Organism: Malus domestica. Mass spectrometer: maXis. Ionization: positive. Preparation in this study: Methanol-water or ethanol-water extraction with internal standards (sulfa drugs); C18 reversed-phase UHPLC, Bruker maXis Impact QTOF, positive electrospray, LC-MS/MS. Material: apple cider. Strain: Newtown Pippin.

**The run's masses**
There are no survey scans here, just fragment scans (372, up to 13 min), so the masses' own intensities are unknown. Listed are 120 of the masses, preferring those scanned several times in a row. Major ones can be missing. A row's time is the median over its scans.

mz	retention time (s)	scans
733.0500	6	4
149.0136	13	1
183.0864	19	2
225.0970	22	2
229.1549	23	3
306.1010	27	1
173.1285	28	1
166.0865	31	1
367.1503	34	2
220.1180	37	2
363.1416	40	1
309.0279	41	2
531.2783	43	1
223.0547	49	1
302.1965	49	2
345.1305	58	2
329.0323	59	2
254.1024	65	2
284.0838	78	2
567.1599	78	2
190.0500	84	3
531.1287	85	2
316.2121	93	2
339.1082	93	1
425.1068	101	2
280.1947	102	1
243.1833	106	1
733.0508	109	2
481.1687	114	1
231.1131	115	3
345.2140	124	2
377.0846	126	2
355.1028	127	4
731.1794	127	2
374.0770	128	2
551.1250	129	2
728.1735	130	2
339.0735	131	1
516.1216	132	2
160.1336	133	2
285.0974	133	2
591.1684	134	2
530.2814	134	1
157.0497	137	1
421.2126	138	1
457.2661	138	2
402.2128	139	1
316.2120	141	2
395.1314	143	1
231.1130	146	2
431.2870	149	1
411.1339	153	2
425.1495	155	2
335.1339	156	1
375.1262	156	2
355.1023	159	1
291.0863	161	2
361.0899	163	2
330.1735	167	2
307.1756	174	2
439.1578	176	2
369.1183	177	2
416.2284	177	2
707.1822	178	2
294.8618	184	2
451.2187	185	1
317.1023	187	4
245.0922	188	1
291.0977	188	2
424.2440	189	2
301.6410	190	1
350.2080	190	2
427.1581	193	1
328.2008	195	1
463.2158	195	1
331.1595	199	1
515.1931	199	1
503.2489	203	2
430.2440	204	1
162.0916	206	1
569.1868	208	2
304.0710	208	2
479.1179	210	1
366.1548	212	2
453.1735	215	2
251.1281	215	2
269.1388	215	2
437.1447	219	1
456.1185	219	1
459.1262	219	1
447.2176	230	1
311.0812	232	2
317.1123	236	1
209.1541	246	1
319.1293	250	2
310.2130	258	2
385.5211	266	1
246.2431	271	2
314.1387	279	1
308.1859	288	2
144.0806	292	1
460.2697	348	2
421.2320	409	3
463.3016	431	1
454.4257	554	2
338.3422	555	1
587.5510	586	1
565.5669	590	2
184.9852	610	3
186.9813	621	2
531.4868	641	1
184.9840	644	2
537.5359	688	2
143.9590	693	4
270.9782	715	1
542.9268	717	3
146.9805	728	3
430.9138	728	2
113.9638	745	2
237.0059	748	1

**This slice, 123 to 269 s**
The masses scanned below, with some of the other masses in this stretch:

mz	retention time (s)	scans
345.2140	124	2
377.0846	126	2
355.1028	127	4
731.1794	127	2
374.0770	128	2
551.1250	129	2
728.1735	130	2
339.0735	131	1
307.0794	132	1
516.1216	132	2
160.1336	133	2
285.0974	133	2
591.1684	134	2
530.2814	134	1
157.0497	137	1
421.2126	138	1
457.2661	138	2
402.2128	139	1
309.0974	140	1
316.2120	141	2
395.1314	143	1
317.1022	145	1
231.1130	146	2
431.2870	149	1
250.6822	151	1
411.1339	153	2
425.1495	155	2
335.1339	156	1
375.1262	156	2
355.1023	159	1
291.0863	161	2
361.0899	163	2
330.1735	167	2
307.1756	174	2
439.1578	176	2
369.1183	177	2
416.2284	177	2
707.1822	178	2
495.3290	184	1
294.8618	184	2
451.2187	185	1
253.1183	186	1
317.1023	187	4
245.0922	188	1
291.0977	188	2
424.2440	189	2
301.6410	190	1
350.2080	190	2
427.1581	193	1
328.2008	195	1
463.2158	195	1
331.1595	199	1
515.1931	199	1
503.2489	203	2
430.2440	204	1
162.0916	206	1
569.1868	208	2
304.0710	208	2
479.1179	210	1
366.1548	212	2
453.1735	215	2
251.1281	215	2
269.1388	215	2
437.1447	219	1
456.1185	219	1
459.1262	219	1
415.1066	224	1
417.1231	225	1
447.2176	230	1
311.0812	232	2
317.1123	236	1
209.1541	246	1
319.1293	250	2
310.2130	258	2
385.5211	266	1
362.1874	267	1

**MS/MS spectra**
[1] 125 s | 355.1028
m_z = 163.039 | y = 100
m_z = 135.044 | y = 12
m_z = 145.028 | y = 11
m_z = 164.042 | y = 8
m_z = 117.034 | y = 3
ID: Level 2: Chlorogenic Acid | C16H18O9 | [M+H]+ | O=C(C=Cc1ccc(O)c(O)c1)OC1CC(O)(C(=O)O)CC(O)C1O The spectrum does not separate it from Cryptochlorogenic acid (O=C(C=Cc1ccc(O)c(O)c1)OC1C(O)CC(O)(C(=O)O)CC1O). Belongs to Organooxygen compounds.
Peak formulas, by exact mass: m/z 163.039 C9H7O3+; m/z 145.028 C9H5O2+; m/z 135.044 C8H7O2+; m/z 117.034 C8H5O+

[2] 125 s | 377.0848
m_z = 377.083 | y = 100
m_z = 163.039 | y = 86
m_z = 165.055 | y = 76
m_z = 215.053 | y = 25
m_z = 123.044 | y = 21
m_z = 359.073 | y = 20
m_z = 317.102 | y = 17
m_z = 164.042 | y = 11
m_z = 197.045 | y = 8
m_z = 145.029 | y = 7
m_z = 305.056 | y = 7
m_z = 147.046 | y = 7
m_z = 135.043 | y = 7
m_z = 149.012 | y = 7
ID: Comes out with scan 1, and the two masses fit one molecule, C16H18O9, as [M+H]+ there and [M+Na]+ here. Tentatively Chlorogenic Acid, O=C(C=Cc1ccc(O)c(O)c1)OC1CC(O)(C(=O)O)CC(O)C1O (C16H18O9, [M+Na]+). (p = 0.68).
Peak formulas, by exact mass: m/z 377.083 C16H18NaO9+ (precursor); m/z 359.073 C16H16NaO8+ (H2O lost); m/z 215.053 C7H12NaO6+; m/z 197.045 C9H9O5+; m/z 165.055 C9H9O3+; m/z 163.039 C9H7O3+; m/z 145.029 C9H5O2+; m/z 135.043 C8H7O2+; m/z 123.044 C7H7O2+
Ranked candidates for C16H18O9 [M+Na]+: Chlorogenic Acid, O=C(C=Cc1ccc(O)c(O)c1)OC1CC(O)(C(=O)O)CC(O)C1O 0.68; Cryptochlorogenic acid, O=C(C=Cc1ccc(O)c(O)c1)OC1C(O)CC(O)(C(=O)O)CC1O 0.15; 1-Caffeoylquinic acid, O=C(C=Cc1ccc(O)c(O)c1)OC1(C(=O)O)CC(O)C(O)C(O)C1 0.03; something else 0.14

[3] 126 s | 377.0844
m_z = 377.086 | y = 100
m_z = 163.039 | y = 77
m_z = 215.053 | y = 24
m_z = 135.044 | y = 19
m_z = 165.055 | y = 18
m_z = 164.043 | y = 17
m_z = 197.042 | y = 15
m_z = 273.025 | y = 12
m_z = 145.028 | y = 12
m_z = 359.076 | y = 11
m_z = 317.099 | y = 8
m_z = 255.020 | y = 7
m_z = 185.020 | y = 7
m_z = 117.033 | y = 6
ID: Appears at about the same time as scan 1, and together they fit one molecule, C16H18O9, as [M+H]+ there and [M+Na]+ here. Tentatively Chlorogenic Acid, O=C(C=Cc1ccc(O)c(O)c1)OC1CC(O)(C(=O)O)CC(O)C1O (C16H18O9, [M+Na]+). (p = 0.55).
Peak formulas, by exact mass: m/z 377.086 C16H18NaO9+ (precursor); m/z 273.025 C10H9O9+; m/z 215.053 C7H12NaO6+; m/z 197.042 C7H10NaO5+; m/z 165.055 C9H9O3+; m/z 163.039 C9H7O3+; m/z 145.028 C9H5O2+; m/z 135.044 C8H7O2+; m/z 117.033 C8H5O+
Ranked candidates for C16H18O9 [M+Na]+: Chlorogenic Acid, O=C(C=Cc1ccc(O)c(O)c1)OC1CC(O)(C(=O)O)CC(O)C1O 0.55; Cryptochlorogenic acid, O=C(C=Cc1ccc(O)c(O)c1)OC1C(O)CC(O)(C(=O)O)CC1O 0.13; 1-Caffeoylquinic acid, O=C(C=Cc1ccc(O)c(O)c1)OC1(C(=O)O)CC(O)C(O)C(O)C1 0.05; something else 0.27

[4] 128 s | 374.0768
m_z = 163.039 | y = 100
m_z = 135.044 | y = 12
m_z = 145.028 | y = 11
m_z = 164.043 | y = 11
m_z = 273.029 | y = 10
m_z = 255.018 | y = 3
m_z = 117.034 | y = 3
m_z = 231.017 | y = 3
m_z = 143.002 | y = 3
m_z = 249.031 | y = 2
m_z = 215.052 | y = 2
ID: No confident formula. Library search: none.

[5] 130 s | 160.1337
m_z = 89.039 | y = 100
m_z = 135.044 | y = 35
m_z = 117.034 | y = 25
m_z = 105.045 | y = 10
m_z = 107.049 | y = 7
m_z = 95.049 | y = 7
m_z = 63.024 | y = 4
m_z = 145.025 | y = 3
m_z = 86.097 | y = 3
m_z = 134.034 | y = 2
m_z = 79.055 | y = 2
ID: Best ion formula, uncertain: C8H18NO2+. Much of the strong signal is not assigned to this ion.

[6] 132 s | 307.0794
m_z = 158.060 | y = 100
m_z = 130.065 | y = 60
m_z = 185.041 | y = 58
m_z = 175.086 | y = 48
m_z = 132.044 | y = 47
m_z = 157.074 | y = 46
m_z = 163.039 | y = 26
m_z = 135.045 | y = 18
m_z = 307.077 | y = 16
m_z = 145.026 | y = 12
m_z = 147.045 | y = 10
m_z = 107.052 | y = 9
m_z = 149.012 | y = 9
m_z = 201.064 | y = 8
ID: Ion formula C13H16NaO7+; adduct and structure open. This ion alone may not settle the call. Much of the strong signal is not assigned to this ion.

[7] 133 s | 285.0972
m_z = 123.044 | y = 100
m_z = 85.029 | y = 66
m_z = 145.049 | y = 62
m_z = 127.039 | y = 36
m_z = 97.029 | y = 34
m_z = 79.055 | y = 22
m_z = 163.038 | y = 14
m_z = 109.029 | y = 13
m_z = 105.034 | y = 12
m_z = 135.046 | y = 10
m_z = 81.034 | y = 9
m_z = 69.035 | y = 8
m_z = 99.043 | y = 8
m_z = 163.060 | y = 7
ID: [M+H]+ of C13H16O7; probably Benzoyl-beta-D-glucoside, O=C(OC1OC(CO)C(O)C(O)C1O)c1ccccc1 or a near isomer. (p = 0.75). Likely class: Organooxygen compounds.
Peak formulas, by exact mass: m/z 163.060 C6H11O5+; m/z 127.039 C6H7O3+; m/z 123.044 C7H7O2+; m/z 109.029 C6H5O2+; m/z 105.034 C7H5O+; m/z 97.029 C5H5O2+; m/z 85.029 C4H5O2+; m/z 81.034 C5H5O+; m/z 79.055 C6H7+

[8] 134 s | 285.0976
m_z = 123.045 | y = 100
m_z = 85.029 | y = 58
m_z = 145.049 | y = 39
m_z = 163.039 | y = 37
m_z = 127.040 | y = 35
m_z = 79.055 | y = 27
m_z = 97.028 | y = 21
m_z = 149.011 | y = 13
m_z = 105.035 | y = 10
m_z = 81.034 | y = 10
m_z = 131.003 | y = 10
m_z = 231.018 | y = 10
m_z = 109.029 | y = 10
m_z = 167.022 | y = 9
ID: [M+H]+ of C13H16O7; probably Benzoyl-beta-D-glucoside, O=C(OC1OC(CO)C(O)C(O)C1O)c1ccccc1 or a near isomer. (p = 0.75). Likely class: Organooxygen compounds.
Peak formulas, by exact mass: m/z 163.039 C9H7O3+; m/z 145.049 C6H9O4+; m/z 127.040 C6H7O3+; m/z 123.045 C7H7O2+; m/z 109.029 C6H5O2+; m/z 97.028 C5H5O2+; m/z 85.029 C4H5O2+; m/z 81.034 C5H5O+; m/z 79.055 C6H7+

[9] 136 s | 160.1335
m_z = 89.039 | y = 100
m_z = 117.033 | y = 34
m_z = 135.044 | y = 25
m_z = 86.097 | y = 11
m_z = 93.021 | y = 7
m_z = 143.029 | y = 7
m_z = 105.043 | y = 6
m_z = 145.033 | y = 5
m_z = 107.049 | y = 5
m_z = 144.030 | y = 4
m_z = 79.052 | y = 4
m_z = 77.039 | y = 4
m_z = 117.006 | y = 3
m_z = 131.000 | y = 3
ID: Best ion formula, uncertain: C8H18NO2+. Much of the strong signal is not assigned to this ion.

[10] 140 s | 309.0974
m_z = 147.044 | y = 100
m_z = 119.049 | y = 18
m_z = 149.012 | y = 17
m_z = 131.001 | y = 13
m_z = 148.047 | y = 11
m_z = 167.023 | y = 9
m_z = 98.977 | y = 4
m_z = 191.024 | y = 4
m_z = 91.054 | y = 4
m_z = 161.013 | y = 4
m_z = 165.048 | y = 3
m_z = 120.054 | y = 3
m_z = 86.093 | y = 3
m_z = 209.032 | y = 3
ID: Best ion formula, uncertain: C15H17O7+. (p = 0.78). Likely class: Cinnamic acids and derivatives.
Peak formulas, by exact mass: m/z 147.044 C9H7O2+; m/z 119.049 C8H7O+; m/z 91.054 C7H7+

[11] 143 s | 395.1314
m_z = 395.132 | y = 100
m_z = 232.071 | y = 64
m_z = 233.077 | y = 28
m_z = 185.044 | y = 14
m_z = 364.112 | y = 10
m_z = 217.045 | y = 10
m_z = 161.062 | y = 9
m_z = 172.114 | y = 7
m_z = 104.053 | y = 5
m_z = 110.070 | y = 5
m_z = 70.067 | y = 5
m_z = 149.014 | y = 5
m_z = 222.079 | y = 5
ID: [M+Na]+ of C17H24O9; a weak lead is Syringin, COc1cc(C=CCO)cc(OC)c1OC1OC(CO)C(O)C(O)C1O or something close to it. (p = 0.60). Likely class: Organooxygen compounds. A better scan would help confirm this.
Peak formulas, by exact mass: m/z 395.132 C17H24NaO9+ (precursor); m/z 232.071 C11H13NaO4+•; m/z 185.044 C8H9O5+

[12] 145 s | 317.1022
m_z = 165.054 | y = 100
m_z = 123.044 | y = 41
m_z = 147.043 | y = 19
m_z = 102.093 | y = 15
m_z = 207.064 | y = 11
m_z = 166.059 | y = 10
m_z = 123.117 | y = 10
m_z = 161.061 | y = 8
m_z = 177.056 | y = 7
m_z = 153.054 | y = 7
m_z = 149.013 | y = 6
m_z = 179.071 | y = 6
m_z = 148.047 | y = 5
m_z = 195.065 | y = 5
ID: Likely formula C17H16O6 ([M+H]+, ion C17H17O6+). A better scan would help confirm this. (p = 0.74).
Peak formulas, by exact mass: m/z 195.065 C10H11O4+; m/z 179.071 C10H11O3+; m/z 165.054 C9H9O3+; m/z 123.044 C7H7O2+

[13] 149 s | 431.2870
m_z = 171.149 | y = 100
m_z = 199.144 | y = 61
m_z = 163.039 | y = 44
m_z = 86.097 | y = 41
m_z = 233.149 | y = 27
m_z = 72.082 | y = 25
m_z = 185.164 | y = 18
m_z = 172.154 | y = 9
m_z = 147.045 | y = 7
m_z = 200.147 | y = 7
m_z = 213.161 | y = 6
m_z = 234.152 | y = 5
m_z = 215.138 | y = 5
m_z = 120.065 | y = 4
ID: Likely formula C20H38N4O6 ([M+H]+, ion C20H39N4O6+). (p = 0.99).
Peak formulas, by exact mass: m/z 199.144 C10H19N2O2+; m/z 185.164 C10H21N2O+; m/z 171.149 C9H19N2O+; m/z 163.039 C9H7O3+; m/z 147.045 C9H7O2+; m/z 120.065 C4H10NO3+; m/z 86.097 C5H12N+; m/z 72.082 C4H10N+
Ranked candidates for C20H38N4O6 [M+H]+: CC(C)CC(NC(=O)C(NC(=O)C(N)C(C)C)C(C)C)C(=O)NC(C(=O)O)C(C)O (in silico) 0.08; CCC(C)C(NC(=O)C(NC(=O)C(N)C(C)C)C(C)C)C(=O)NC(C(=O)O)C(C)O (in silico) 0.05; something else 0.87

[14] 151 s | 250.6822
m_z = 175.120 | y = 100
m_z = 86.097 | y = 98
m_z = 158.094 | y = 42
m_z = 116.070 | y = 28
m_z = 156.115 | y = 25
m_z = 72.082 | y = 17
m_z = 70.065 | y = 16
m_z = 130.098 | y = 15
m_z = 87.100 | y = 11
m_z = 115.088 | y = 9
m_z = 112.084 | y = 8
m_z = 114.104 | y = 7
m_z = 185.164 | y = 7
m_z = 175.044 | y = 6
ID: No confident formula. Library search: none.

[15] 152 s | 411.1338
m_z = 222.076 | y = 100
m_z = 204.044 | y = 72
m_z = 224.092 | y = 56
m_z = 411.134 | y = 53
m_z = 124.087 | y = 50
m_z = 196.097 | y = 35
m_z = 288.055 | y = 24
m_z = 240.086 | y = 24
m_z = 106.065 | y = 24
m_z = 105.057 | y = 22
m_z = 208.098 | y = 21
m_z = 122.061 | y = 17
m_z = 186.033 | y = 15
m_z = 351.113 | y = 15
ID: Likely formula C17H22N4O6S ([M+H]+, ion C17H23N4O6S+). (p = 0.81).
Peak formulas, by exact mass: m/z 411.134 C17H23N4O6S+ (precursor); m/z 351.113 C15H19N4O4S+ (C2H4O2 lost); m/z 288.055 C11H14NO6S+; m/z 240.086 C11H14NO5+; m/z 224.092 C11H14NO4+; m/z 222.076 C11H12NO4+; m/z 208.098 C11H14NO3+; m/z 196.097 C10H14NO3+; m/z 186.033 C6H8N3O2S+; m/z 124.087 C6H10N3+; m/z 122.061 C7H8NO+; m/z 106.065 C7H8N+; m/z 105.057 C7H7N+•
Ranked candidates for C17H22N4O6S [M+H]+: Cc1cc(C)nc(NS(=O)(=O)c2ccc(NCC(=O)C(O)C(O)CO)cc2)n1 (in silico) 0.11; something else 0.89

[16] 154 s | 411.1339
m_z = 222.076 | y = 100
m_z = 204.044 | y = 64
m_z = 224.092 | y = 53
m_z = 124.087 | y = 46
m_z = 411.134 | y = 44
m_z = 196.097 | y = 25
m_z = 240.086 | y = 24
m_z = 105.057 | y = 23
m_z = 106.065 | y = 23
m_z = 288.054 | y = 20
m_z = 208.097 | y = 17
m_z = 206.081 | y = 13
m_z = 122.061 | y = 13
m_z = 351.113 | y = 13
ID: Likely formula C17H22N4O6S ([M+H]+, ion C17H23N4O6S+). (p = 0.81).
Peak formulas, by exact mass: m/z 411.134 C17H23N4O6S+ (precursor); m/z 351.113 C15H19N4O4S+ (C2H4O2 lost); m/z 288.054 C11H14NO6S+; m/z 240.086 C11H14NO5+; m/z 224.092 C11H14NO4+; m/z 222.076 C11H12NO4+; m/z 208.097 C11H14NO3+; m/z 206.081 C11H12NO3+; m/z 196.097 C10H14NO3+; m/z 124.087 C6H10N3+; m/z 122.061 C7H8NO+; m/z 106.065 C7H8N+; m/z 105.057 C7H7N+•
Ranked candidates for C17H22N4O6S [M+H]+: Cc1cc(C)nc(NS(=O)(=O)c2ccc(NCC(=O)C(O)C(O)CO)cc2)n1 (in silico) 0.11; something else 0.89

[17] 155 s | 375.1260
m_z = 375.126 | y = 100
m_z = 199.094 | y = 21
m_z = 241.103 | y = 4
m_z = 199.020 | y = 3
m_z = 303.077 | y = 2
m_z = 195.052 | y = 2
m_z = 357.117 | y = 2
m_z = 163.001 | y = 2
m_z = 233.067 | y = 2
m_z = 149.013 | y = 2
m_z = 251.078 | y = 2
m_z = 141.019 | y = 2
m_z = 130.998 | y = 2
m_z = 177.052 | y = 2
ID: Likely formula C14H24O10 ([M+Na]+, ion C14H24NaO10+). (p = 0.84).
Peak formulas, by exact mass: m/z 375.126 C14H24NaO10+ (precursor); m/z 357.117 C14H22NaO9+ (H2O lost); m/z 199.094 C8H16NaO4+; m/z 177.052 C8H10NaO3+; m/z 141.019 C6H5O4+; m/z 130.998 C4H3O5+

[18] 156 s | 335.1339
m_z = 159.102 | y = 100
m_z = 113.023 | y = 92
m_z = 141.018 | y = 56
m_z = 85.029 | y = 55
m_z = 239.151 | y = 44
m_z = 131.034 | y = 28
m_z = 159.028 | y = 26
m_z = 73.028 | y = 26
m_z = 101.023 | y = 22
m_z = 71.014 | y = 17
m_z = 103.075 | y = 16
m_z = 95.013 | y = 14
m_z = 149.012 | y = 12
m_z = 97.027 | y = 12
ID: Ion formula C14H23O9+; adduct and structure open. A better scan would help confirm this. (p = 0.98).
Peak formulas, by exact mass: m/z 159.102 C8H15O3+; m/z 141.018 C6H5O4+; m/z 131.034 C5H7O4+; m/z 113.023 C5H5O3+; m/z 103.075 C5H11O2+; m/z 101.023 C4H5O3+; m/z 95.013 C5H3O2+; m/z 85.029 C4H5O2+; m/z 73.028 C3H5O2+; m/z 71.014 C3H3O2+

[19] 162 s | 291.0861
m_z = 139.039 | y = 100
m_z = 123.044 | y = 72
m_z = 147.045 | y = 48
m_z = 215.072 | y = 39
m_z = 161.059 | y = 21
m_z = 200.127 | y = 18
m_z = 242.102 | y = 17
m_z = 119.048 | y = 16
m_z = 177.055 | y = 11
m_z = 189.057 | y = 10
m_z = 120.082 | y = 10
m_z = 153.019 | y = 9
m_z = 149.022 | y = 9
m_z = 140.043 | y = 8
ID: [M+H]+ of C15H14O6, probably epicatechin, Oc1cc(O)c2c(c1)OC(c1ccc(O)c(O)c1)C(O)C2. (p = 0.78). Likely class: Flavonoids. A better scan would help confirm this.
Peak formulas, by exact mass: m/z 177.055 C10H9O3+; m/z 161.059 C10H9O2+; m/z 153.019 C7H5O4+; m/z 147.045 C9H7O2+; m/z 139.039 C7H7O3+; m/z 123.044 C7H7O2+
Ranked candidates for C15H14O6 [M+H]+: epicatechin, Oc1cc(O)c2c(c1)OC(c1ccc(O)c(O)c1)C(O)C2 0.78; something else 0.22

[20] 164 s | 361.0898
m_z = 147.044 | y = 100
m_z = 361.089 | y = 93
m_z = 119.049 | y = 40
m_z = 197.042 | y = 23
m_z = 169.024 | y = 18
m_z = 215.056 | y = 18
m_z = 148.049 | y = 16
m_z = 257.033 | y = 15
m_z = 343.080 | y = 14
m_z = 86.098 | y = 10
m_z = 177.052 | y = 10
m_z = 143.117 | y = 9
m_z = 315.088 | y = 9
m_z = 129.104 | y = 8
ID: Precursor loses H2O to 343.080. No confident formula. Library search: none.

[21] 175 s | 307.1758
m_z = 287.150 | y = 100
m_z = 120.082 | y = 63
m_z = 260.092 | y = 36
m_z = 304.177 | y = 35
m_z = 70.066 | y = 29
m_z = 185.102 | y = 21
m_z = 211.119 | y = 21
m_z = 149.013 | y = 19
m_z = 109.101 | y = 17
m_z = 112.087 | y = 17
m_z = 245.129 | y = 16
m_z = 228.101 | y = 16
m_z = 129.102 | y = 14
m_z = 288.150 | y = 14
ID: By mass alone: 129.102 C6H13N2O+, 112.087 C5H10N3+, 70.066 C4H8N+. Often a marker: 70.066 (proline immonium); isomers are possible. No confident formula. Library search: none.

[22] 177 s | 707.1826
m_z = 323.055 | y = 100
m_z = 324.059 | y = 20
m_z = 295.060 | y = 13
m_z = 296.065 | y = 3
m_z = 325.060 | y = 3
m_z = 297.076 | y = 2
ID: Best ion formula, uncertain: C32H35O18+. (p = 0.80).
Peak formulas, by exact mass: m/z 323.055 C18H11O6+; m/z 295.060 C17H11O5+

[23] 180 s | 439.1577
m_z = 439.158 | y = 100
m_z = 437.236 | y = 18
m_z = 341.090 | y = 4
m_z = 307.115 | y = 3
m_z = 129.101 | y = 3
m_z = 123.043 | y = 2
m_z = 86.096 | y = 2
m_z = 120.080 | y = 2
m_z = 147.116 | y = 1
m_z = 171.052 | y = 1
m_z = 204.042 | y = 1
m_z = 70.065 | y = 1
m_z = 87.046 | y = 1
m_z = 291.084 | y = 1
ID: Precursor loses C5H8O4 to 307.115. By mass alone: 70.065 C4H8N+. No confident formula. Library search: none.

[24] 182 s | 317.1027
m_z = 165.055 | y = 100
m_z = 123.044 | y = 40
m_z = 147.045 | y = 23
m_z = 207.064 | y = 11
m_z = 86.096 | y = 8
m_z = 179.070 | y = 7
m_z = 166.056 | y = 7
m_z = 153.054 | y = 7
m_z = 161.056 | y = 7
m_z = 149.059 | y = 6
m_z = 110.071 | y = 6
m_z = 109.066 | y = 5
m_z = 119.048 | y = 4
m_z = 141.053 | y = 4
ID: Best ion formula, uncertain: C17H17O6+. Possibly formed in the source. (p = 0.89).
Peak formulas, by exact mass: m/z 179.070 C10H11O3+; m/z 165.055 C9H9O3+; m/z 153.054 C8H9O3+; m/z 147.045 C9H7O2+; m/z 123.044 C7H7O2+; m/z 119.048 C8H7O+

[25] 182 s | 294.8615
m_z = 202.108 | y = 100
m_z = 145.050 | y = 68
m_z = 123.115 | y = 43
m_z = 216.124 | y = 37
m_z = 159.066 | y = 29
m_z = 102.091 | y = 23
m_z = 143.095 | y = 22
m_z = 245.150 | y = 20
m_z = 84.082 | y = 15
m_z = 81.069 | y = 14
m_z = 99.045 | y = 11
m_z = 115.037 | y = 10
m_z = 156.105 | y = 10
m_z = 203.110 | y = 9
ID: No confident formula. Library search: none.

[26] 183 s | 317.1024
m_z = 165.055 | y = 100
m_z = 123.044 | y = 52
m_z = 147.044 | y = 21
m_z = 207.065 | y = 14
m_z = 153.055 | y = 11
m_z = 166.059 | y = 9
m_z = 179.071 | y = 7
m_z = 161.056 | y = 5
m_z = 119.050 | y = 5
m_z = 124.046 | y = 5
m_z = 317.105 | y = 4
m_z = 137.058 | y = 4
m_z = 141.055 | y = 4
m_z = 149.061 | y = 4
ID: Likely formula C17H16O6 ([M+H]+, ion C17H17O6+). (p = 0.86).
Peak formulas, by exact mass: m/z 317.105 C17H17O6+ (precursor); m/z 207.065 C11H11O4+; m/z 179.071 C10H11O3+; m/z 165.055 C9H9O3+; m/z 153.055 C8H9O3+; m/z 147.044 C9H7O2+; m/z 123.044 C7H7O2+

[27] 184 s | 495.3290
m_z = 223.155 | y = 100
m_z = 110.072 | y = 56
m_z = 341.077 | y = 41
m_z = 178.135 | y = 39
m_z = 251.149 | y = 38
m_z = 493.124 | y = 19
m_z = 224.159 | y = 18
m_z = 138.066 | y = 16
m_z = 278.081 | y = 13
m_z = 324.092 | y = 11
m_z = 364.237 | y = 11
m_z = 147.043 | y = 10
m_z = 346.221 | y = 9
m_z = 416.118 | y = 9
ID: Likely formula C24H42N6O5 ([M+H]+, ion C24H43N6O5+). (p = 0.88).
Peak formulas, by exact mass: m/z 223.155 C11H19N4O+; m/z 178.135 C10H16N3+; m/z 147.043 C7H5N3O+•; m/z 138.066 C6H8N3O+; m/z 110.072 C5H8N3+

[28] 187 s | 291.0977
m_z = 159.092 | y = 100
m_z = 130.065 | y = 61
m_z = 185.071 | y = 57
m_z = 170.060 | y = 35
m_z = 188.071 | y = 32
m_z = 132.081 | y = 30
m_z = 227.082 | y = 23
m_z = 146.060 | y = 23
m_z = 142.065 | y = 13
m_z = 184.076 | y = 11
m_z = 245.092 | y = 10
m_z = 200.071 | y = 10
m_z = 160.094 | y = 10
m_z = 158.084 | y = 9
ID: Tentatively Malonyltryptophan, O=C(O)CC(=O)NC(Cc1c[nH]c2ccccc12)C(=O)O (C14H14N2O5, [M+H]+). (p = 0.67). Likely class: Carboxylic acids and derivatives.
Peak formulas, by exact mass: m/z 245.092 C13H13N2O3+ (CH2O2 lost); m/z 227.082 C13H11N2O2+ (CH2O2 + H2O lost); m/z 200.071 C12H10NO2+ (C2H5NO3 lost); m/z 188.071 C11H10NO2+; m/z 185.071 C11H9N2O+; m/z 184.076 C12H10NO+; m/z 170.060 C11H8NO+; m/z 159.092 C10H11N2+; m/z 146.060 C9H8NO+; m/z 142.065 C10H8N+; m/z 132.081 C9H10N+; m/z 130.065 C9H8N+
Ranked candidates for C14H14N2O5 [M+H]+: Malonyltryptophan, O=C(O)CC(=O)NC(Cc1c[nH]c2ccccc12)C(=O)O 0.67; something else 0.33

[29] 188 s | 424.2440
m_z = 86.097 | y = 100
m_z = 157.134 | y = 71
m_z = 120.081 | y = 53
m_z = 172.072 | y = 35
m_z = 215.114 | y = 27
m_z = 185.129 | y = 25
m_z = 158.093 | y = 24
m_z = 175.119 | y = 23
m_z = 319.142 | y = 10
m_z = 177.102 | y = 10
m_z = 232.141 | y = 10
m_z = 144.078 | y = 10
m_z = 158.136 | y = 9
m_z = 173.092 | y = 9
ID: By mass alone: 172.072 C6H10N3O3+, 158.093 C6H12N3O2+, 157.134 C8H17N2O+, 120.081 C8H10N+, 86.097 C5H12N+. Often a marker: 120.081 (phenylalanine immonium), 86.097 (leucine or isoleucine immonium); isomers are possible. No confident formula. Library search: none.

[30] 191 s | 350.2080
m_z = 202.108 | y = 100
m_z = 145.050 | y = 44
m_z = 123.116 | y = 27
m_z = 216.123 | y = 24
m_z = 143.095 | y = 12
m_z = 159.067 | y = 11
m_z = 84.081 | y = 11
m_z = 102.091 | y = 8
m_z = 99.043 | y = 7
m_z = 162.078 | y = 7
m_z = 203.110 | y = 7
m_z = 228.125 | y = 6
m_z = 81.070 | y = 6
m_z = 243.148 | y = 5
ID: Likely formula C18H27N3O4 ([M+H]+, ion C18H28N3O4+). A better scan would help confirm this. (p = 0.78).
Peak formulas, by exact mass: m/z 216.123 C10H18NO4+; m/z 202.108 C9H16NO4+; m/z 145.050 C6H9O4+; m/z 123.116 C9H15+; m/z 102.091 C5H12NO+; m/z 84.081 C5H10N+; m/z 81.070 C6H9+

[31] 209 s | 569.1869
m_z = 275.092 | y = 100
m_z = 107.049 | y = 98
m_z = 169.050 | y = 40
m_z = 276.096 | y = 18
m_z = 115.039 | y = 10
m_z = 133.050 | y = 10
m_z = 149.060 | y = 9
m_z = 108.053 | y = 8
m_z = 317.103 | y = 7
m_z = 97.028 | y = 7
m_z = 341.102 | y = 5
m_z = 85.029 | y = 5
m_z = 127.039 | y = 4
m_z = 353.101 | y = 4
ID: Likely formula C26H32O14 ([M+H]+, ion C26H33O14+). (p = 1.00). Likely class: Flavonoids.
Peak formulas, by exact mass: m/z 341.102 C19H17O6+; m/z 317.103 C17H17O6+; m/z 275.092 C15H15O5+; m/z 169.050 C8H9O4+; m/z 149.060 C9H9O2+; m/z 133.050 C5H9O4+; m/z 127.039 C6H7O3+; m/z 115.039 C5H7O3+; m/z 107.049 C7H7O+; m/z 97.028 C5H5O2+; m/z 85.029 C4H5O2+

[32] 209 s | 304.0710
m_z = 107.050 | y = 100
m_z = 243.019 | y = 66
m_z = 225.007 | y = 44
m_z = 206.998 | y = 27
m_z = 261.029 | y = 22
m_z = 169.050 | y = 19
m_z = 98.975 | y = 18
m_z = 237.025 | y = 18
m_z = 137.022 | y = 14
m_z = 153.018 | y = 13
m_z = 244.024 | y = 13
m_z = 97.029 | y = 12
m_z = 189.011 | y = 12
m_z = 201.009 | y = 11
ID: Probably not a sample metabolite as such: calcium adduct ion, CaC10H18NO7+. (p = 0.62)

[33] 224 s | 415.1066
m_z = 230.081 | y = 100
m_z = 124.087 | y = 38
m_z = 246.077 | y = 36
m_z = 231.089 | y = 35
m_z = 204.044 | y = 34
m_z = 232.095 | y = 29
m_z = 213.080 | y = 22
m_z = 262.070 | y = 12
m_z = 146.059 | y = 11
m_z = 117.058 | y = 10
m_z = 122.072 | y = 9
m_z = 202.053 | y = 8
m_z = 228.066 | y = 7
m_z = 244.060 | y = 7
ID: By mass alone: 124.087 C6H10N3+, 122.072 C6H8N3+. No confident formula. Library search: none.

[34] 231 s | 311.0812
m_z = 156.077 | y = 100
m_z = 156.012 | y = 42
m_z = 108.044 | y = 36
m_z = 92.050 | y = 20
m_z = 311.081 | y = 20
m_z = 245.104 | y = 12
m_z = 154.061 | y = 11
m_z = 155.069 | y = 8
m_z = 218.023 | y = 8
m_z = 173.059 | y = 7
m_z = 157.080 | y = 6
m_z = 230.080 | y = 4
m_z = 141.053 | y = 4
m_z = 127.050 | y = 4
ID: [M+H]+ of C12H14N4O4S, probably Sulfadimethoxine, COc1cc(NS(=O)(=O)c2ccc(N)cc2)nc(OC)n1. (p = 0.79). Likely class: Benzene and substituted derivatives.
Peak formulas, by exact mass: m/z 311.081 C12H15N4O4S+ (precursor); m/z 245.104 C12H13N4O2+ (H2O2S lost); m/z 218.023 C6H8N3O4S+ (C6H7N lost); m/z 156.077 C6H10N3O2+; m/z 156.012 C6H6NO2S+; m/z 154.061 C6H8N3O2+; m/z 108.044 C6H6NO+; m/z 92.050 C6H6N+
Ranked candidates for C12H14N4O4S [M+H]+: Sulfadimethoxine, COc1cc(NS(=O)(=O)c2ccc(N)cc2)nc(OC)n1 0.79; sulphamoprine, COc1cc(OC)nc(NS(=O)(=O)c2ccc(N)cc2)n1 0.09; Sulfadoxine, COc1ncnc(NS(=O)(=O)c2ccc(N)cc2)c1OC 0.05; something else 0.07

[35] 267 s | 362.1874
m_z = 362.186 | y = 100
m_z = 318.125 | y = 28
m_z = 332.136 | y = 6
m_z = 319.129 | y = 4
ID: Best ion formula, uncertain: C22H24N3O2+. (p = 0.57).
Peak formulas, by exact mass: m/z 362.186 C22H24N3O2+ (precursor); m/z 318.125 C19H16N3O2+ (C3H8 lost)
Ranked candidates for C22H23N3O2 [M+H]+: CCN(CC)c1ccc2c(C)c(-c3nc4ccccc4n3C)c(=O)oc2c1 0.06; CCN(CC)c1ccc2cc(-c3nc4cc(C)ccc4n3C)c(=O)oc2c1 0.05; something else 0.89

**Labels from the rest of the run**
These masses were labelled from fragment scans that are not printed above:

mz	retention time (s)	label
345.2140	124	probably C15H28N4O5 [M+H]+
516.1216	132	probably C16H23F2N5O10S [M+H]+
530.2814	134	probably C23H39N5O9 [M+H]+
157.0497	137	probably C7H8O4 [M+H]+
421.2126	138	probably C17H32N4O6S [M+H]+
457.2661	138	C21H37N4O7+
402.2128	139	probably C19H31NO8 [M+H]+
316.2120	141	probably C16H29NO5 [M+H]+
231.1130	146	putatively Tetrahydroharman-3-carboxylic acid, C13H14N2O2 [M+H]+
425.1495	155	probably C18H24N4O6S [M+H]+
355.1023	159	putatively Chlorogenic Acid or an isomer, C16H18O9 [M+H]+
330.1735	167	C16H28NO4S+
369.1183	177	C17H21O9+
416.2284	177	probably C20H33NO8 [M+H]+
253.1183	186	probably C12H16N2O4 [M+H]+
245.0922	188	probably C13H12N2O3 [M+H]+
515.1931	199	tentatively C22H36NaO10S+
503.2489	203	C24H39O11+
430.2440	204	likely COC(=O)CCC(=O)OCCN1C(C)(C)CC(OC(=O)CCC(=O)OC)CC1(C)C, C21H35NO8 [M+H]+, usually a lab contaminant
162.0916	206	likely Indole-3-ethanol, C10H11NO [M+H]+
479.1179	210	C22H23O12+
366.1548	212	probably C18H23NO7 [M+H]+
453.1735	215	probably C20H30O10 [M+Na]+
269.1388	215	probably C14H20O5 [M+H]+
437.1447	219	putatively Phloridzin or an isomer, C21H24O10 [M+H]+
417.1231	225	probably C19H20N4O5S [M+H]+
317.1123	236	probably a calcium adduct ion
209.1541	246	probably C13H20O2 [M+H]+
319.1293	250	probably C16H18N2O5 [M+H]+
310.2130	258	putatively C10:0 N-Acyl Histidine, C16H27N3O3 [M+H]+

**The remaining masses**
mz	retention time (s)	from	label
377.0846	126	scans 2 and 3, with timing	probably [M+Na]+ of the molecule that gives 355.1028 (putatively Chlorogenic Acid or an isomer)
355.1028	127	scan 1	putatively Chlorogenic Acid or an isomer, C16H18O9 [M+H]+
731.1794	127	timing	probably [2M+Na]+ of the molecule that gives 355.1028 (putatively Chlorogenic Acid or an isomer)
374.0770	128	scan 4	unassigned
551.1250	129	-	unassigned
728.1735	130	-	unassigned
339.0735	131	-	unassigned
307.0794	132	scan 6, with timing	probably [M+Na]+ of the molecule that gives 285.0974 (likely Benzoyl-beta-D-glucoside or an isomer)
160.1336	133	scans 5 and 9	tentatively C8H18NO2+ (the spectrum may be mixed)
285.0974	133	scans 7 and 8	likely Benzoyl-beta-D-glucoside or an isomer, C13H16O7 [M+H]+
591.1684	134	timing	probably [2M+Na]+ of the molecule that gives 285.0974 (likely Benzoyl-beta-D-glucoside or an isomer)
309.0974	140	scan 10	tentatively C15H17O7+
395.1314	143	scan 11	tentatively Syringin or an isomer, C17H24O9 [M+Na]+
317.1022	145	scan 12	probably C17H16O6 [M+H]+
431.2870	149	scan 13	probably C20H38N4O6 [M+H]+
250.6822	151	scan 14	unassigned
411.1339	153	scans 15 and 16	probably C17H22N4O6S [M+H]+
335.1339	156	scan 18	probably C14H23O9+
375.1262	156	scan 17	probably C14H24O10 [M+Na]+
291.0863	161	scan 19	likely epicatechin, C15H14O6 [M+H]+
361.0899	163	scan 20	unassigned
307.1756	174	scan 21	unassigned
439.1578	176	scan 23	unassigned
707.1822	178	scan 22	tentatively C32H35O18+
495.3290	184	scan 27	probably C24H42N6O5 [M+H]+
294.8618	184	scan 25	unassigned
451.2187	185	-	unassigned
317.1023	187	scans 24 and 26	probably C17H16O6 [M+H]+
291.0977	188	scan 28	tentatively Malonyltryptophan, C14H14N2O5 [M+H]+
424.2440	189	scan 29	unassigned
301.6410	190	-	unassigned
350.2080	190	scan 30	probably C18H27N3O4 [M+H]+
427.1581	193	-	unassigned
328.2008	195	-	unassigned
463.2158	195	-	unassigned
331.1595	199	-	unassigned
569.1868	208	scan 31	probably C26H32O14 [M+H]+
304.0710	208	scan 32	probably a calcium adduct ion
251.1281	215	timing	probably [M+H-H2O]+ of the molecule that gives 269.1388 (C14H20O5)
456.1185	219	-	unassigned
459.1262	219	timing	probably [M+Na]+ of the molecule that gives 437.1447 (putatively Phloridzin or an isomer)
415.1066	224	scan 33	unassigned
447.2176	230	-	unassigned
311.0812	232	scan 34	likely Sulfadimethoxine, C12H14N4O4S [M+H]+, often an added standard
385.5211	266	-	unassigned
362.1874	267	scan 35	tentatively C22H24N3O2+

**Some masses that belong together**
- At 127 s, 3 masses probably come from one molecule, putatively Chlorogenic Acid or an isomer (C16H18O9): 355.1028 [M+H]+, 377.0846 [M+Na]+ and 731.1794 [2M+Na]+.
- At 133 s, 3 masses probably come from one molecule, likely Benzoyl-beta-D-glucoside or an isomer (C13H16O7): 285.0974 [M+H]+, 307.0794 [M+Na]+ and 591.1684 [2M+Na]+.
- At 215 s, 2 masses probably come from one molecule, C14H20O5: 269.1388 [M+H]+ and 251.1281 [M+H-H2O]+.
- At 219 s, 2 masses probably come from one molecule, putatively Phloridzin or an isomer (C21H24O10): 437.1447 [M+H]+ and 459.1262 [M+Na]+.